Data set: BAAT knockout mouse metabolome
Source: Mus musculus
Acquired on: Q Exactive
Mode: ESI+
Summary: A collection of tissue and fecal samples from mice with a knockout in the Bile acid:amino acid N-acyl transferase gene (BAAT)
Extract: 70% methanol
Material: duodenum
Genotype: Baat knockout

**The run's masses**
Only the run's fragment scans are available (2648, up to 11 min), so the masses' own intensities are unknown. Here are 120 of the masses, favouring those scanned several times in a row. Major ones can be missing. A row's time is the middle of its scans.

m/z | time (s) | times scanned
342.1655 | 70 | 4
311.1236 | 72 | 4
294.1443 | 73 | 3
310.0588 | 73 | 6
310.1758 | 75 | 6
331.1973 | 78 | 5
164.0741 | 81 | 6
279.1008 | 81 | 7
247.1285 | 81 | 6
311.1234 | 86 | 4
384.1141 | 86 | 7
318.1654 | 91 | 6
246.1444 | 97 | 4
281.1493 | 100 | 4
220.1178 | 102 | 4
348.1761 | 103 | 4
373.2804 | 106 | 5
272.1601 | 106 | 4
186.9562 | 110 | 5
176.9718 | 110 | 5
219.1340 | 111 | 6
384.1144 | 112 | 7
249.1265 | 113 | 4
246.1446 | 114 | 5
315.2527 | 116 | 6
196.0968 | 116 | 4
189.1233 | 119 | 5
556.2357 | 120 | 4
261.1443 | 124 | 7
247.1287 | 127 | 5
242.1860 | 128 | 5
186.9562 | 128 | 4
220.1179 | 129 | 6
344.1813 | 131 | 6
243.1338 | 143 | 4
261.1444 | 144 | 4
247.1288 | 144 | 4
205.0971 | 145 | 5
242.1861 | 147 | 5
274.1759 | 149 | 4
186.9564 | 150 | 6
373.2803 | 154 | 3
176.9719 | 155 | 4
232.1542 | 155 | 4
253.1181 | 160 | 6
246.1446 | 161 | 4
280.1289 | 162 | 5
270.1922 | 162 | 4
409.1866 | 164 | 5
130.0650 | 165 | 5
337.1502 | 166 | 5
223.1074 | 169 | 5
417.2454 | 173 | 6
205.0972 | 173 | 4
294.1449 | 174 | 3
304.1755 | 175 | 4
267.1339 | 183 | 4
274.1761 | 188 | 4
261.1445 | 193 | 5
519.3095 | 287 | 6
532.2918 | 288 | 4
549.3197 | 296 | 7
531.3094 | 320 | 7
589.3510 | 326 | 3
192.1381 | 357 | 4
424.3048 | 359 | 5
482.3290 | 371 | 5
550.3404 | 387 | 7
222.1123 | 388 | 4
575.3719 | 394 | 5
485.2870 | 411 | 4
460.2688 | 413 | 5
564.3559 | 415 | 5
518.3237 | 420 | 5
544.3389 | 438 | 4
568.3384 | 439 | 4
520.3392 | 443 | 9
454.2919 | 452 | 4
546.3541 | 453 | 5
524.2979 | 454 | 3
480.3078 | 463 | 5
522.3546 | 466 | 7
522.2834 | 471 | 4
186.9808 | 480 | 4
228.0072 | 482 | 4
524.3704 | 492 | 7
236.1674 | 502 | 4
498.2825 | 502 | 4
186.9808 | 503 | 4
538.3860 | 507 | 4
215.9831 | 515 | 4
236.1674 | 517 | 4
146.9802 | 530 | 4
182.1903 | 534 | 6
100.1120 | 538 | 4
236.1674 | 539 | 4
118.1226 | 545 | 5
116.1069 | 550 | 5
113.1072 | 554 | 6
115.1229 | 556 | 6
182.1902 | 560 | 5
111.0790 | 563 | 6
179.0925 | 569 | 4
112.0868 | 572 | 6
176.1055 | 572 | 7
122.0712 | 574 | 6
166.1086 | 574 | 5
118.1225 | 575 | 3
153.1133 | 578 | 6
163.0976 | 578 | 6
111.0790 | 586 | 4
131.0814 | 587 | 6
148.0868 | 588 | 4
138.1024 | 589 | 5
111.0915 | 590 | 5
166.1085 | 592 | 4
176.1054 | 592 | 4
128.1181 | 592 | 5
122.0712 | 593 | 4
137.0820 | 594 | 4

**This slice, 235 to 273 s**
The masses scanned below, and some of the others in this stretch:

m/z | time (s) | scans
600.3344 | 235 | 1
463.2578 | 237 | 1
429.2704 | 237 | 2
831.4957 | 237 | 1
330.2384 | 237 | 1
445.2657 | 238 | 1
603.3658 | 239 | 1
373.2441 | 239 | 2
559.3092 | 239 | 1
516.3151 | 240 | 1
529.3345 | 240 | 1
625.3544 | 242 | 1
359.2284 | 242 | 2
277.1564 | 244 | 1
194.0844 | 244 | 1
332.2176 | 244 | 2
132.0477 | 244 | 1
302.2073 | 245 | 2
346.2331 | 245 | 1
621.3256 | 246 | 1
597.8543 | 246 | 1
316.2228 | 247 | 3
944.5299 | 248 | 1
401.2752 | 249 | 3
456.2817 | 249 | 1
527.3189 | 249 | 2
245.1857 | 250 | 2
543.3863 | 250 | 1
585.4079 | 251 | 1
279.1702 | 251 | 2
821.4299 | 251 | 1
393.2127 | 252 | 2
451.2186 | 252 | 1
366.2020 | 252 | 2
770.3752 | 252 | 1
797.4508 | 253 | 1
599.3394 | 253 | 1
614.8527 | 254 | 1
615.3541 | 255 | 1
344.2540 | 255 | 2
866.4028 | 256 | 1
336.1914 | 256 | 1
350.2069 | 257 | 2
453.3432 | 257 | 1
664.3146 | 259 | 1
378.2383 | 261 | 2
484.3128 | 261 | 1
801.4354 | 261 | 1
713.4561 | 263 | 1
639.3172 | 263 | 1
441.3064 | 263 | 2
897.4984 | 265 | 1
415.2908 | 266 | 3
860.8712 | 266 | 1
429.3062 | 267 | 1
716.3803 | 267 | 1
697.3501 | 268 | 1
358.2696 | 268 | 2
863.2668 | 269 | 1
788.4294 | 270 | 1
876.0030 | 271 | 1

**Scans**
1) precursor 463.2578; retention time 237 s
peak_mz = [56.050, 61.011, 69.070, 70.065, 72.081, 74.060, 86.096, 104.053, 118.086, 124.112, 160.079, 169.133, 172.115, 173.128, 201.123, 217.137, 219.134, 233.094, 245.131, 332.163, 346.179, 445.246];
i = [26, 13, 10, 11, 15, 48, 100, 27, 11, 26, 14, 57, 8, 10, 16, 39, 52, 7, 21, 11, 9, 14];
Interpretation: Likely formula C20H38N4O6S ([M+H]+, ion C20H39N4O6S+). Confidence 0.88. Class: Carboxylic acids and derivatives.
Possible structures for C20H38N4O6S [M+H]+ (probability):
  CCC(C)C(N)C(=O)NC(CCSC)C(=O)NC(C(=O)NC(C(=O)O)C(C)C)C(C)O (in silico): 9%
  CSCCC(NC(=O)C(N)CC(C)C)C(=O)NC(C(=O)NC(C(=O)O)C(C)C)C(C)O (in silico): 3%
  something else: 88%
Annotated peaks:
  56.050 C3H6N+
  61.011 C2H5S+
  69.070 C5H9+
  70.065 C4H8N+
  72.081 C4H10N+
  74.060 C3H8NO+
  86.096 C5H12N+
  104.053 C4H10NS+
  118.086 C5H12NO2+
  124.112 C8H14N+
  160.079 C7H14NOS+
  169.133 C9H17N2O+
  172.115 C9H18NS+
  173.128 C8H17N2O2+
  201.123 C9H17N2O3+
  217.137 C10H21N2OS+
  219.134 C9H19N2O4+
  332.163 C14H26N3O4S+ loss of C6H13NO2
  346.179 C15H28N3O4S+ loss of C5H11NO2
  445.246 C20H37N4O5S+ loss of H2O

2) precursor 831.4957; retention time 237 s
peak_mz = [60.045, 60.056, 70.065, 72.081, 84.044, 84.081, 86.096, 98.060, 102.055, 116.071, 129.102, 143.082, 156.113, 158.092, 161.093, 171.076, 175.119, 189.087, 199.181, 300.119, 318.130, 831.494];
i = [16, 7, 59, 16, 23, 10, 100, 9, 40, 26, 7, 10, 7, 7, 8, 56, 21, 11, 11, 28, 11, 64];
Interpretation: Tentative composition C36H67N10O12+. Confidence 0.52.
Annotated peaks:
  60.045 C2H6NO+
  70.065 C4H8N+
  72.081 C4H10N+
  84.044 C4H6NO+
  84.081 C5H10N+
  86.096 C5H12N+
  98.060 C5H8NO+
  102.055 C4H8NO2+
  116.071 C5H10NO2+
  129.102 C6H13N2O+
  143.082 C6H11N2O2+
  156.113 C7H14N3O+
  158.092 C6H12N3O2+
  161.093 C6H13N2O3+
  171.076 C7H11N2O3+
  175.119 C6H15N4O2+
  189.087 C7H13N2O4+
  199.181 C11H23N2O+
  300.119 C12H18N3O6+
  831.494 precursor

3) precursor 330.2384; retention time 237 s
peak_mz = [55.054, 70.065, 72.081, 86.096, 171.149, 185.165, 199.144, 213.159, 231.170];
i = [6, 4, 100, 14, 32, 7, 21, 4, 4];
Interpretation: Likely formula C16H31N3O4 ([M+H]+, ion C16H32N3O4+). Confidence 0.99.
Possible structures for C16H31N3O4 [M+H]+ (probability):
  Val-Val-Leu, CC(C)CC(NC(=O)C(NC(=O)C(N)C(C)C)C(C)C)C(=O)O: 29%
  Val-Val-Ile, CCC(C)C(NC(=O)C(NC(=O)C(N)C(C)C)C(C)C)C(=O)O: 18%
  something else: 53%
Annotated peaks:
  55.054 C4H7+
  70.065 C4H8N+
  72.081 C4H10N+
  86.096 C5H12N+
  171.149 C9H19N2O+ loss of C7H13NO3
  185.165 C10H21N2O+ loss of C6H11NO3
  199.144 C10H19N2O2+ loss of C6H13NO2
  213.159 C11H21N2O2+ loss of C5H11NO2

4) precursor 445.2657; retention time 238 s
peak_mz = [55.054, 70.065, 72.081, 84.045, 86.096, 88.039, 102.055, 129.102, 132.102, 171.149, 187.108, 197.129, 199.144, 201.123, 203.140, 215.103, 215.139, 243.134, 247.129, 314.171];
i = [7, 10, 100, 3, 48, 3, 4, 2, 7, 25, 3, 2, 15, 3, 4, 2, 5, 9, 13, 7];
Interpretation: Likely formula C20H36N4O7 ([M+H]+, ion C20H37N4O7+). Confidence 1.00.
Possible structures for C20H36N4O7 [M+H]+ (probability):
  CCC(C)C(NC(=O)C(CC(=O)O)NC(=O)C(NC(=O)C(N)C(C)C)C(C)C)C(=O)O (in silico): 9%
  CCC(C)C(NC(=O)C(NC(=O)C(N)C(C)C)C(C)C)C(=O)NC(CC(=O)O)C(=O)O: 6%
  CC(C)CC(NC(=O)C(CC(=O)O)NC(=O)C(NC(=O)C(N)C(C)C)C(C)C)C(=O)O (in silico): 5%
  something else: 80%
Annotated peaks:
  55.054 C4H7+
  70.065 C4H8N+
  72.081 C4H10N+
  86.096 C5H12N+
  132.102 C6H14NO2+
  171.149 C9H19N2O+
  199.144 C10H19N2O2+
  215.139 C10H19N2O3+
  243.134 C11H19N2O4+
  247.129 C10H19N2O5+ loss of C10H18N2O2
  314.171 C14H24N3O5+ loss of C6H13NO2

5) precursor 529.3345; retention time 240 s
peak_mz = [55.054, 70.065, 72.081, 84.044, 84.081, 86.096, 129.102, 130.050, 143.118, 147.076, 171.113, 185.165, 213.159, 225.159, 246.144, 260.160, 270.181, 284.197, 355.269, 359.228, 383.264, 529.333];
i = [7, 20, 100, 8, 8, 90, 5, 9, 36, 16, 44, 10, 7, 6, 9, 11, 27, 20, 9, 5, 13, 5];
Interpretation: Likely formula C24H44N6O7 ([M+H]+, ion C24H45N6O7+). Confidence 0.91. Class: Carboxylic acids and derivatives.
Annotated peaks:
  55.054 C4H7+
  70.065 C4H8N+
  72.081 C4H10N+
  84.044 C4H6NO+
  84.081 C5H10N+
  86.096 C5H12N+
  129.102 C6H13N2O+
  130.050 C5H8NO3+
  143.118 C7H15N2O+
  147.076 C5H11N2O3+
  171.113 C8H15N2O2+
  185.165 C10H21N2O+
  213.159 C11H21N2O2+
  225.159 C12H21N2O2+
  246.144 C10H20N3O4+
  260.160 C11H22N3O4+
  270.181 C13H24N3O3+
  284.197 C14H26N3O3+
  355.269 C18H35N4O3+ loss of C6H10N2O4
  359.228 C16H31N4O5+ loss of C8H14N2O2
  383.264 C19H35N4O4+ loss of C5H10N2O3
  529.333 precursor

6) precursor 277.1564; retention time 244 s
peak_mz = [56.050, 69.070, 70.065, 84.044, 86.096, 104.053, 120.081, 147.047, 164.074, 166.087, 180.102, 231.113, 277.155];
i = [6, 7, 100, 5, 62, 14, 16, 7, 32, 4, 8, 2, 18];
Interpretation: Level 3: related to the [M+H]+ ion of H-Ile-Met-OH, CCC(C)C(N)C(=O)NC(CCSC)C(=O)O, with +CH2 (+14.0157 Da). That gives C12H24N2O3S ([M+H]+). The link is tentative.
Annotated peaks:
  56.050 C3H6N+
  69.070 C5H9+
  70.065 C4H8N+
  84.044 C4H6NO+ loss of C8H19NO2S
  86.096 C5H12N+ loss of C7H13NO3S
  104.053 C4H10NS+ loss of C8H15NO3
  120.081 C8H10N+
  147.047 C6H11O2S+ loss of C6H14N2O
  164.074 C6H14NO2S+ loss of C6H11NO
  277.155 precursor

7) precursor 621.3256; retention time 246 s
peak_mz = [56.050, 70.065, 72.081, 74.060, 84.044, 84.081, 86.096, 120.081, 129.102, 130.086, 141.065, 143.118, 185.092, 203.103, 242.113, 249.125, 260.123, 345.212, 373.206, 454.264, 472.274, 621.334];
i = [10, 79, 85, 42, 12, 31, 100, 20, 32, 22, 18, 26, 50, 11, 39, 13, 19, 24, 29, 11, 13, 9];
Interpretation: Likely formula C26H48N6O9S ([M+H]+, ion C26H49N6O9S+). Confidence 0.96. Class: Carboxylic acids and derivatives.
Annotated peaks:
  56.050 C3H6N+
  70.065 C4H8N+
  72.081 C4H10N+
  74.060 C3H8NO+
  84.044 C4H6NO+
  84.081 C5H10N+
  86.096 C5H12N+
  120.081 C8H10N+
  129.102 C6H13N2O+
  130.086 C6H12NO2+
  141.065 C6H9N2O2+
  143.118 C7H15N2O+
  185.092 C8H13N2O3+
  203.103 C8H15N2O4+
  242.113 C10H16N3O4+
  260.123 C10H18N3O5+
  345.212 C15H29N4O5+
  621.334 precursor

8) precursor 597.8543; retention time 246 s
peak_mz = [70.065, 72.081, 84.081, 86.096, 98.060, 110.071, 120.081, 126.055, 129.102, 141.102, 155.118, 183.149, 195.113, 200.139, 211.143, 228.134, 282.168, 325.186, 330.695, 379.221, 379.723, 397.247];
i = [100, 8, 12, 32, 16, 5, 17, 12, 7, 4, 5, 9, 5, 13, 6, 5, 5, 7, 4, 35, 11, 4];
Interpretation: By mass alone: 129.102 C6H13N2O+, 126.055 C6H8NO2+, 120.081 C8H10N+, 98.060 C5H8NO+, 86.096 C5H12N+, 84.081 C5H10N+, 72.081 C4H10N+, 70.065 C4H8N+.

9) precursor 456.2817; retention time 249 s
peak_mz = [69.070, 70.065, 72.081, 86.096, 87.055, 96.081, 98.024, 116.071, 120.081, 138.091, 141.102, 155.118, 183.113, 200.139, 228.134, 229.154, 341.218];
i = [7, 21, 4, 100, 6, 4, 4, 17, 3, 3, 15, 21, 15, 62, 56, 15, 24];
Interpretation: Likely formula C21H37N5O6 ([M+H]+, ion C21H38N5O6+). Confidence 0.95. Class: Polypeptides.
Annotated peaks:
  69.070 C5H9+
  70.065 C4H8N+
  86.096 C5H12N+
  87.055 C3H7N2O+
  96.081 C6H10N+
  116.071 C5H10NO2+
  141.102 C7H13N2O+
  155.118 C8H15N2O+
  183.113 C9H15N2O2+
  200.139 C9H18N3O2+
  228.134 C10H18N3O3+
  229.154 C11H21N2O3+
  341.218 C16H29N4O4+ loss of C5H9NO2

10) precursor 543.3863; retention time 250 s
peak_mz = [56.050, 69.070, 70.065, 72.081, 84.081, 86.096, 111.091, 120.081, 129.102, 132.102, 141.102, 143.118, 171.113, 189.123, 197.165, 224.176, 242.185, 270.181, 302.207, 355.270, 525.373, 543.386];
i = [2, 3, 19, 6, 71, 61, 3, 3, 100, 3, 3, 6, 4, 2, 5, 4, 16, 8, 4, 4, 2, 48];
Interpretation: Likely formula C26H50N6O6 ([M+H]+, ion C26H51N6O6+). Confidence 0.99.
Annotated peaks:
  70.065 C4H8N+
  72.081 C4H10N+
  84.081 C5H10N+
  86.096 C5H12N+
  129.102 C6H13N2O+
  143.118 C7H15N2O+
  197.165 C11H21N2O+
  242.185 C12H24N3O2+
  270.181 C13H24N3O3+
  302.207 C14H28N3O4+
  355.270 C18H35N4O3+ loss of C8H16N2O3
  543.386 precursor

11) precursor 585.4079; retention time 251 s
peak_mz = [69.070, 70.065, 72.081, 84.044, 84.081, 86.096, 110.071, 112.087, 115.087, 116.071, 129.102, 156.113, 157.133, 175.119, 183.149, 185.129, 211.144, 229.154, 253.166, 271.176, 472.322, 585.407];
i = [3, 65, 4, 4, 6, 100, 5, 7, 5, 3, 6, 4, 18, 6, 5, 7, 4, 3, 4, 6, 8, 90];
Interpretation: Likely formula C27H52N8O6 ([M+H]+, ion C27H53N8O6+). Confidence 0.96.
Annotated peaks:
  70.065 C4H8N+
  72.081 C4H10N+
  84.081 C5H10N+
  86.096 C5H12N+
  110.071 C5H8N3+
  112.087 C5H10N3+
  115.087 C5H11N2O+
  129.102 C6H13N2O+
  157.133 C8H17N2O+
  175.119 C6H15N4O2+
  183.149 C10H19N2O+
  185.129 C9H17N2O2+
  253.166 C12H21N4O2+
  271.176 C12H23N4O3+
  472.322 C21H42N7O5+ loss of C6H11NO
  585.407 precursor

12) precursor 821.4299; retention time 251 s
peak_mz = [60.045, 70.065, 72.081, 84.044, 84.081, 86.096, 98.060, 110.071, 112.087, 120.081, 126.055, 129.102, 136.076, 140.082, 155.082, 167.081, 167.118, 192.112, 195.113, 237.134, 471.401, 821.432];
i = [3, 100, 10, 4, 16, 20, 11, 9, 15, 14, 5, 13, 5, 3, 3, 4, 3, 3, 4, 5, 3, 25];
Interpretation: By mass alone: 136.076 C8H10NO+, 129.102 C6H13N2O+, 120.081 C8H10N+, 112.087 C5H10N3+, 110.071 C5H8N3+, 98.060 C5H8NO+, 86.096 C5H12N+, 84.081 C5H10N+, 72.081 C4H10N+, 70.065 C4H8N+.

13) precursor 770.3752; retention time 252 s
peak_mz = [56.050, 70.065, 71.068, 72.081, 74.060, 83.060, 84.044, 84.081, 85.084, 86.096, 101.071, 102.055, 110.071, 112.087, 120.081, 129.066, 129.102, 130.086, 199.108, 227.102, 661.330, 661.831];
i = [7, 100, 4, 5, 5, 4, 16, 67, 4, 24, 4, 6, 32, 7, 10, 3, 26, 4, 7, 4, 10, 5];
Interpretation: By mass alone: 129.102 C6H13N2O+, 120.081 C8H10N+, 112.087 C5H10N3+, 110.071 C5H8N3+, 102.055 C4H8NO2+, 86.096 C5H12N+, 84.081 C5H10N+, 84.044 C4H6NO+, 74.060 C3H8NO+, 72.081 C4H10N+, 70.065 C4H8N+, 56.050 C3H6N+.

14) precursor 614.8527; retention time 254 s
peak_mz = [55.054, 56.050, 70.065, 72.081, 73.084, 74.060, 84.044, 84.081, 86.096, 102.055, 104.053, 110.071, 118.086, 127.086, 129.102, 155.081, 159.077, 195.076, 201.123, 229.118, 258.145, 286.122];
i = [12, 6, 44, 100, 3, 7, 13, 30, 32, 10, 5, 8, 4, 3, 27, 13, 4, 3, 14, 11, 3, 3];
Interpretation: By mass alone: 155.081 C7H11N2O2+, 129.102 C6H13N2O+, 110.071 C5H8N3+, 102.055 C4H8NO2+, 86.096 C5H12N+, 84.081 C5H10N+, 84.044 C4H6NO+, 74.060 C3H8NO+, 72.081 C4H10N+, 70.065 C4H8N+, 56.050 C3H6N+, 55.054 C4H7+.

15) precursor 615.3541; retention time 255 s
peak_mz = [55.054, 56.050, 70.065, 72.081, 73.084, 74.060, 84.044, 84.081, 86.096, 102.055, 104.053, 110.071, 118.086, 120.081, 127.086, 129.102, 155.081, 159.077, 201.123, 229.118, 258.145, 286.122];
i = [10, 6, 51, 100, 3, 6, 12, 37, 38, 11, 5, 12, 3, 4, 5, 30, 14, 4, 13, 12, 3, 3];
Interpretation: By mass alone: 155.081 C7H11N2O2+, 129.102 C6H13N2O+, 127.086 C6H11N2O+, 110.071 C5H8N3+, 102.055 C4H8NO2+, 86.096 C5H12N+, 84.081 C5H10N+, 84.044 C4H6NO+, 74.060 C3H8NO+, 72.081 C4H10N+, 70.065 C4H8N+, 56.050 C3H6N+, 55.054 C4H7+.

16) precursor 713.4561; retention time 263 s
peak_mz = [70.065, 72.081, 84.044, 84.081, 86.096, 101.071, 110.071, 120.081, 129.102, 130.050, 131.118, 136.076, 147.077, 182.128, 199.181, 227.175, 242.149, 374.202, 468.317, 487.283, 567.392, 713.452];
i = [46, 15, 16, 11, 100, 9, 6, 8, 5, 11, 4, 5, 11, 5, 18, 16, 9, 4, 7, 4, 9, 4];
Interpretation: Tentative composition C33H61N8O9+. Confidence 0.69.
Annotated peaks:
  70.065 C4H8N+
  72.081 C4H10N+
  84.044 C4H6NO+
  84.081 C5H10N+
  86.096 C5H12N+
  101.071 C4H9N2O+
  110.071 C5H8N3+
  120.081 C8H10N+
  129.102 C6H13N2O+
  130.050 C5H8NO3+
  131.118 C6H15N2O+
  136.076 C8H10NO+
  147.077 C5H11N2O3+
  182.128 C9H16N3O+
  199.181 C11H23N2O+
  227.175 C12H23N2O2+
  242.149 C11H20N3O3+
  374.202 C15H28N5O6+
  487.283 C16H39N8O9+
  713.452 precursor

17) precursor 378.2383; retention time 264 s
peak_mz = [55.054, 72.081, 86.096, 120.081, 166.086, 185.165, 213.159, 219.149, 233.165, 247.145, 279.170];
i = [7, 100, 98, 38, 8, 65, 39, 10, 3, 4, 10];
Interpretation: Likely formula C20H31N3O4 ([M+H]+, ion C20H32N3O4+). Confidence 0.99. Class: Polypeptides.
Possible structures for C20H31N3O4 [M+H]+ (probability):
  Ile-Val-Phe, CCC(C)C(N)C(=O)NC(C(=O)NC(Cc1ccccc1)C(=O)O)C(C)C: 44%
  Leu-Val-Phe, CC(C)CC(N)C(=O)NC(C(=O)NC(Cc1ccccc1)C(=O)O)C(C)C: 4%
  Val-Ile-Phe, CCC(C)C(NC(=O)C(N)C(C)C)C(=O)NC(Cc1ccccc1)C(=O)O: 3%
  something else: 49%
Annotated peaks:
  55.054 C4H7+
  72.081 C4H10N+
  86.096 C5H12N+
  120.081 C8H10N+
  166.086 C9H12NO2+
  185.165 C10H21N2O+ loss of C10H11NO3
  213.159 C11H21N2O2+ loss of C9H11NO2
  219.149 C13H19N2O+ loss of C7H13NO3
  279.170 C15H23N2O3+ loss of C5H9NO

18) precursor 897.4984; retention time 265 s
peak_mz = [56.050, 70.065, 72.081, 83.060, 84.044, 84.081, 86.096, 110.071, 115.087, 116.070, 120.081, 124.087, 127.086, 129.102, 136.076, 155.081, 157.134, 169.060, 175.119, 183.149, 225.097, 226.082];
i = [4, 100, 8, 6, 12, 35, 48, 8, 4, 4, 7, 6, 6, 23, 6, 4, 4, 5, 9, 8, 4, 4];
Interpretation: By mass alone: 136.076 C8H10NO+, 129.102 C6H13N2O+, 127.086 C6H11N2O+, 124.087 C6H10N3+, 120.081 C8H10N+, 110.071 C5H8N3+, 86.096 C5H12N+, 84.081 C5H10N+, 84.044 C4H6NO+, 83.060 C4H7N2+, 72.081 C4H10N+, 70.065 C4H8N+.

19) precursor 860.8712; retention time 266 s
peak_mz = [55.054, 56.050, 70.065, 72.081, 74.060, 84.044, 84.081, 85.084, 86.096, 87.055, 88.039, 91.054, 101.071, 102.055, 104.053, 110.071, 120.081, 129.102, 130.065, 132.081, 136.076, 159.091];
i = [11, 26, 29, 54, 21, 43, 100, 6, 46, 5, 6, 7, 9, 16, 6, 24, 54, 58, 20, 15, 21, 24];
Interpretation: By mass alone: 159.091 C10H11N2+, 136.076 C8H10NO+, 132.081 C9H10N+, 130.065 C9H8N+, 129.102 C6H13N2O+, 120.081 C8H10N+, 110.071 C5H8N3+, 102.055 C4H8NO2+, 101.071 C4H9N2O+, 91.054 C7H7+, 88.039 C3H6NO2+, 87.055 C3H7N2O+, 86.096 C5H12N+, 84.081 C5H10N+, 84.044 C4H6NO+, 74.060 C3H8NO+, 72.081 C4H10N+, 70.065 C4H8N+, 56.050 C3H6N+, 55.054 C4H7+.

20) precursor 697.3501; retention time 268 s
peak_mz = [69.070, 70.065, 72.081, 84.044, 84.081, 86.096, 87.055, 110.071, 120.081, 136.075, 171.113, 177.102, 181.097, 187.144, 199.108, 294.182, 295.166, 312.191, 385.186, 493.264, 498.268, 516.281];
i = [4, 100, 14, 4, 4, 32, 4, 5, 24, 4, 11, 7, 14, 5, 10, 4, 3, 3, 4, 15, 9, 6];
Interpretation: By mass alone: 171.113 C8H15N2O2+, 120.081 C8H10N+, 110.071 C5H8N3+, 86.096 C5H12N+, 72.081 C4H10N+, 70.065 C4H8N+.

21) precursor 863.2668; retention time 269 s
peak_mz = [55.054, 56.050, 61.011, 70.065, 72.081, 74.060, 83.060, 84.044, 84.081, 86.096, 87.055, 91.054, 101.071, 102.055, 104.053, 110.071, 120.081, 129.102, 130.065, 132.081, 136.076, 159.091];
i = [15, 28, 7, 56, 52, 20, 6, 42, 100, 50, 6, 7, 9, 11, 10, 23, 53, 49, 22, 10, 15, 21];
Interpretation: By mass alone: 159.091 C10H11N2+, 136.076 C8H10NO+, 132.081 C9H10N+, 130.065 C9H8N+, 129.102 C6H13N2O+, 120.081 C8H10N+, 110.071 C5H8N3+, 102.055 C4H8NO2+, 101.071 C4H9N2O+, 91.054 C7H7+, 87.055 C3H7N2O+, 86.096 C5H12N+, 84.081 C5H10N+, 84.044 C4H6NO+, 83.060 C4H7N2+, 74.060 C3H8NO+, 72.081 C4H10N+, 70.065 C4H8N+, 56.050 C3H6N+, 55.054 C4H7+.

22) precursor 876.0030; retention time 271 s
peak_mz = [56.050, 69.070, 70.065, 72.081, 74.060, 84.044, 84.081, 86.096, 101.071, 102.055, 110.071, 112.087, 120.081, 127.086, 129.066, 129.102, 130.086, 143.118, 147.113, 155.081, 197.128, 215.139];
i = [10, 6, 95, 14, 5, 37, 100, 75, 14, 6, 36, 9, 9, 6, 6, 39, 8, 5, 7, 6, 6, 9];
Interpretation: By mass alone: 155.081 C7H11N2O2+, 147.113 C6H15N2O2+, 143.118 C7H15N2O+, 130.086 C6H12NO2+, 129.102 C6H13N2O+, 129.066 C5H9N2O2+, 127.086 C6H11N2O+, 120.081 C8H10N+, 112.087 C5H10N3+, 110.071 C5H8N3+, 102.055 C4H8NO2+, 101.071 C4H9N2O+, 86.096 C5H12N+, 84.081 C5H10N+, 84.044 C4H6NO+, 74.060 C3H8NO+, 72.081 C4H10N+, 70.065 C4H8N+, 69.070 C5H9+, 56.050 C3H6N+.

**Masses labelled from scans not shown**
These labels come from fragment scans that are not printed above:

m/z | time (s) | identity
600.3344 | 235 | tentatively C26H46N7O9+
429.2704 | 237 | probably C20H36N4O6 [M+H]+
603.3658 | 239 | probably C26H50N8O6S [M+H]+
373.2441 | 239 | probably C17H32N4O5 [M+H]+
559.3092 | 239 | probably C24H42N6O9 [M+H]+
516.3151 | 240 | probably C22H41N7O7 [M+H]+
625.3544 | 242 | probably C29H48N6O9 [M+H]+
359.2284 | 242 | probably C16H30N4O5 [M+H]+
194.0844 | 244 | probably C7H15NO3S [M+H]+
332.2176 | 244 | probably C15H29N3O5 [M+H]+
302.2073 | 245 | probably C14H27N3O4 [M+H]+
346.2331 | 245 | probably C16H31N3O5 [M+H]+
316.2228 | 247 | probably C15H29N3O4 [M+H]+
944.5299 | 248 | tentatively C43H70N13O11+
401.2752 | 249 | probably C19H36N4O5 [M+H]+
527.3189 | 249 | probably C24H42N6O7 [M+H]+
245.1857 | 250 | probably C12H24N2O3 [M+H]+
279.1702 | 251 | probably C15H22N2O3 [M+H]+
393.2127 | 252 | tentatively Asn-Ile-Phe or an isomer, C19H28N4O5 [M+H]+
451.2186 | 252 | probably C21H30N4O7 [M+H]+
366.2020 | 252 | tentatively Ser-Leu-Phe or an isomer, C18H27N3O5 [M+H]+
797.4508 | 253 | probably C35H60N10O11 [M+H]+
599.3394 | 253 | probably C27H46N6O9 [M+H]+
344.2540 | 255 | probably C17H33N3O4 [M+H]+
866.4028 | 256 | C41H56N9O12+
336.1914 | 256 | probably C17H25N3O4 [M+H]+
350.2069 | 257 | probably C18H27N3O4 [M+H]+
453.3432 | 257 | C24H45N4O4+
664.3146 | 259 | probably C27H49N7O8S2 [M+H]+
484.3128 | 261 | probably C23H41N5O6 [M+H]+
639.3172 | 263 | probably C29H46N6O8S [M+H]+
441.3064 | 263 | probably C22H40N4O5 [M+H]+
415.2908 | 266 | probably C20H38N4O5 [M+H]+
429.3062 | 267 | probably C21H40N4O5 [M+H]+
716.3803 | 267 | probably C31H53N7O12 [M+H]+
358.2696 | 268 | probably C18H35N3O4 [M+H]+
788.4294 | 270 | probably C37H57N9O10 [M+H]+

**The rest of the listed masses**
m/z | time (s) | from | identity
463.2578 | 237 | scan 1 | probably C20H38N4O6S [M+H]+
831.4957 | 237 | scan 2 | tentatively C36H67N10O12+
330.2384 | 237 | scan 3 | probably C16H31N3O4 [M+H]+
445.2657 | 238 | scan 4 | probably C20H36N4O7 [M+H]+
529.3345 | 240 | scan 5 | probably C24H44N6O7 [M+H]+
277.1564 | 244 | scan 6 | probably C12H24N2O3S [M+H]+
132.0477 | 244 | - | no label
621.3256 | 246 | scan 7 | probably C26H48N6O9S [M+H]+
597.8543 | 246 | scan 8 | no label
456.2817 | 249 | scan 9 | probably C21H37N5O6 [M+H]+
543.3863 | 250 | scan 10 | probably C26H50N6O6 [M+H]+
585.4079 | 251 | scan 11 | probably C27H52N8O6 [M+H]+
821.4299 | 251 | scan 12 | no label
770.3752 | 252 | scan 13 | no label
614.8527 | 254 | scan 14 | no label
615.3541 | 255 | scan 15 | no label
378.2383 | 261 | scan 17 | probably C20H31N3O4 [M+H]+
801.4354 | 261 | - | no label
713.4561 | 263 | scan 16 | tentatively C33H61N8O9+
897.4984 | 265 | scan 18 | no label
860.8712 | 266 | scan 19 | no label
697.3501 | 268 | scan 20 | no label
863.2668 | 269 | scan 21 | no label
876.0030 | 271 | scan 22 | no label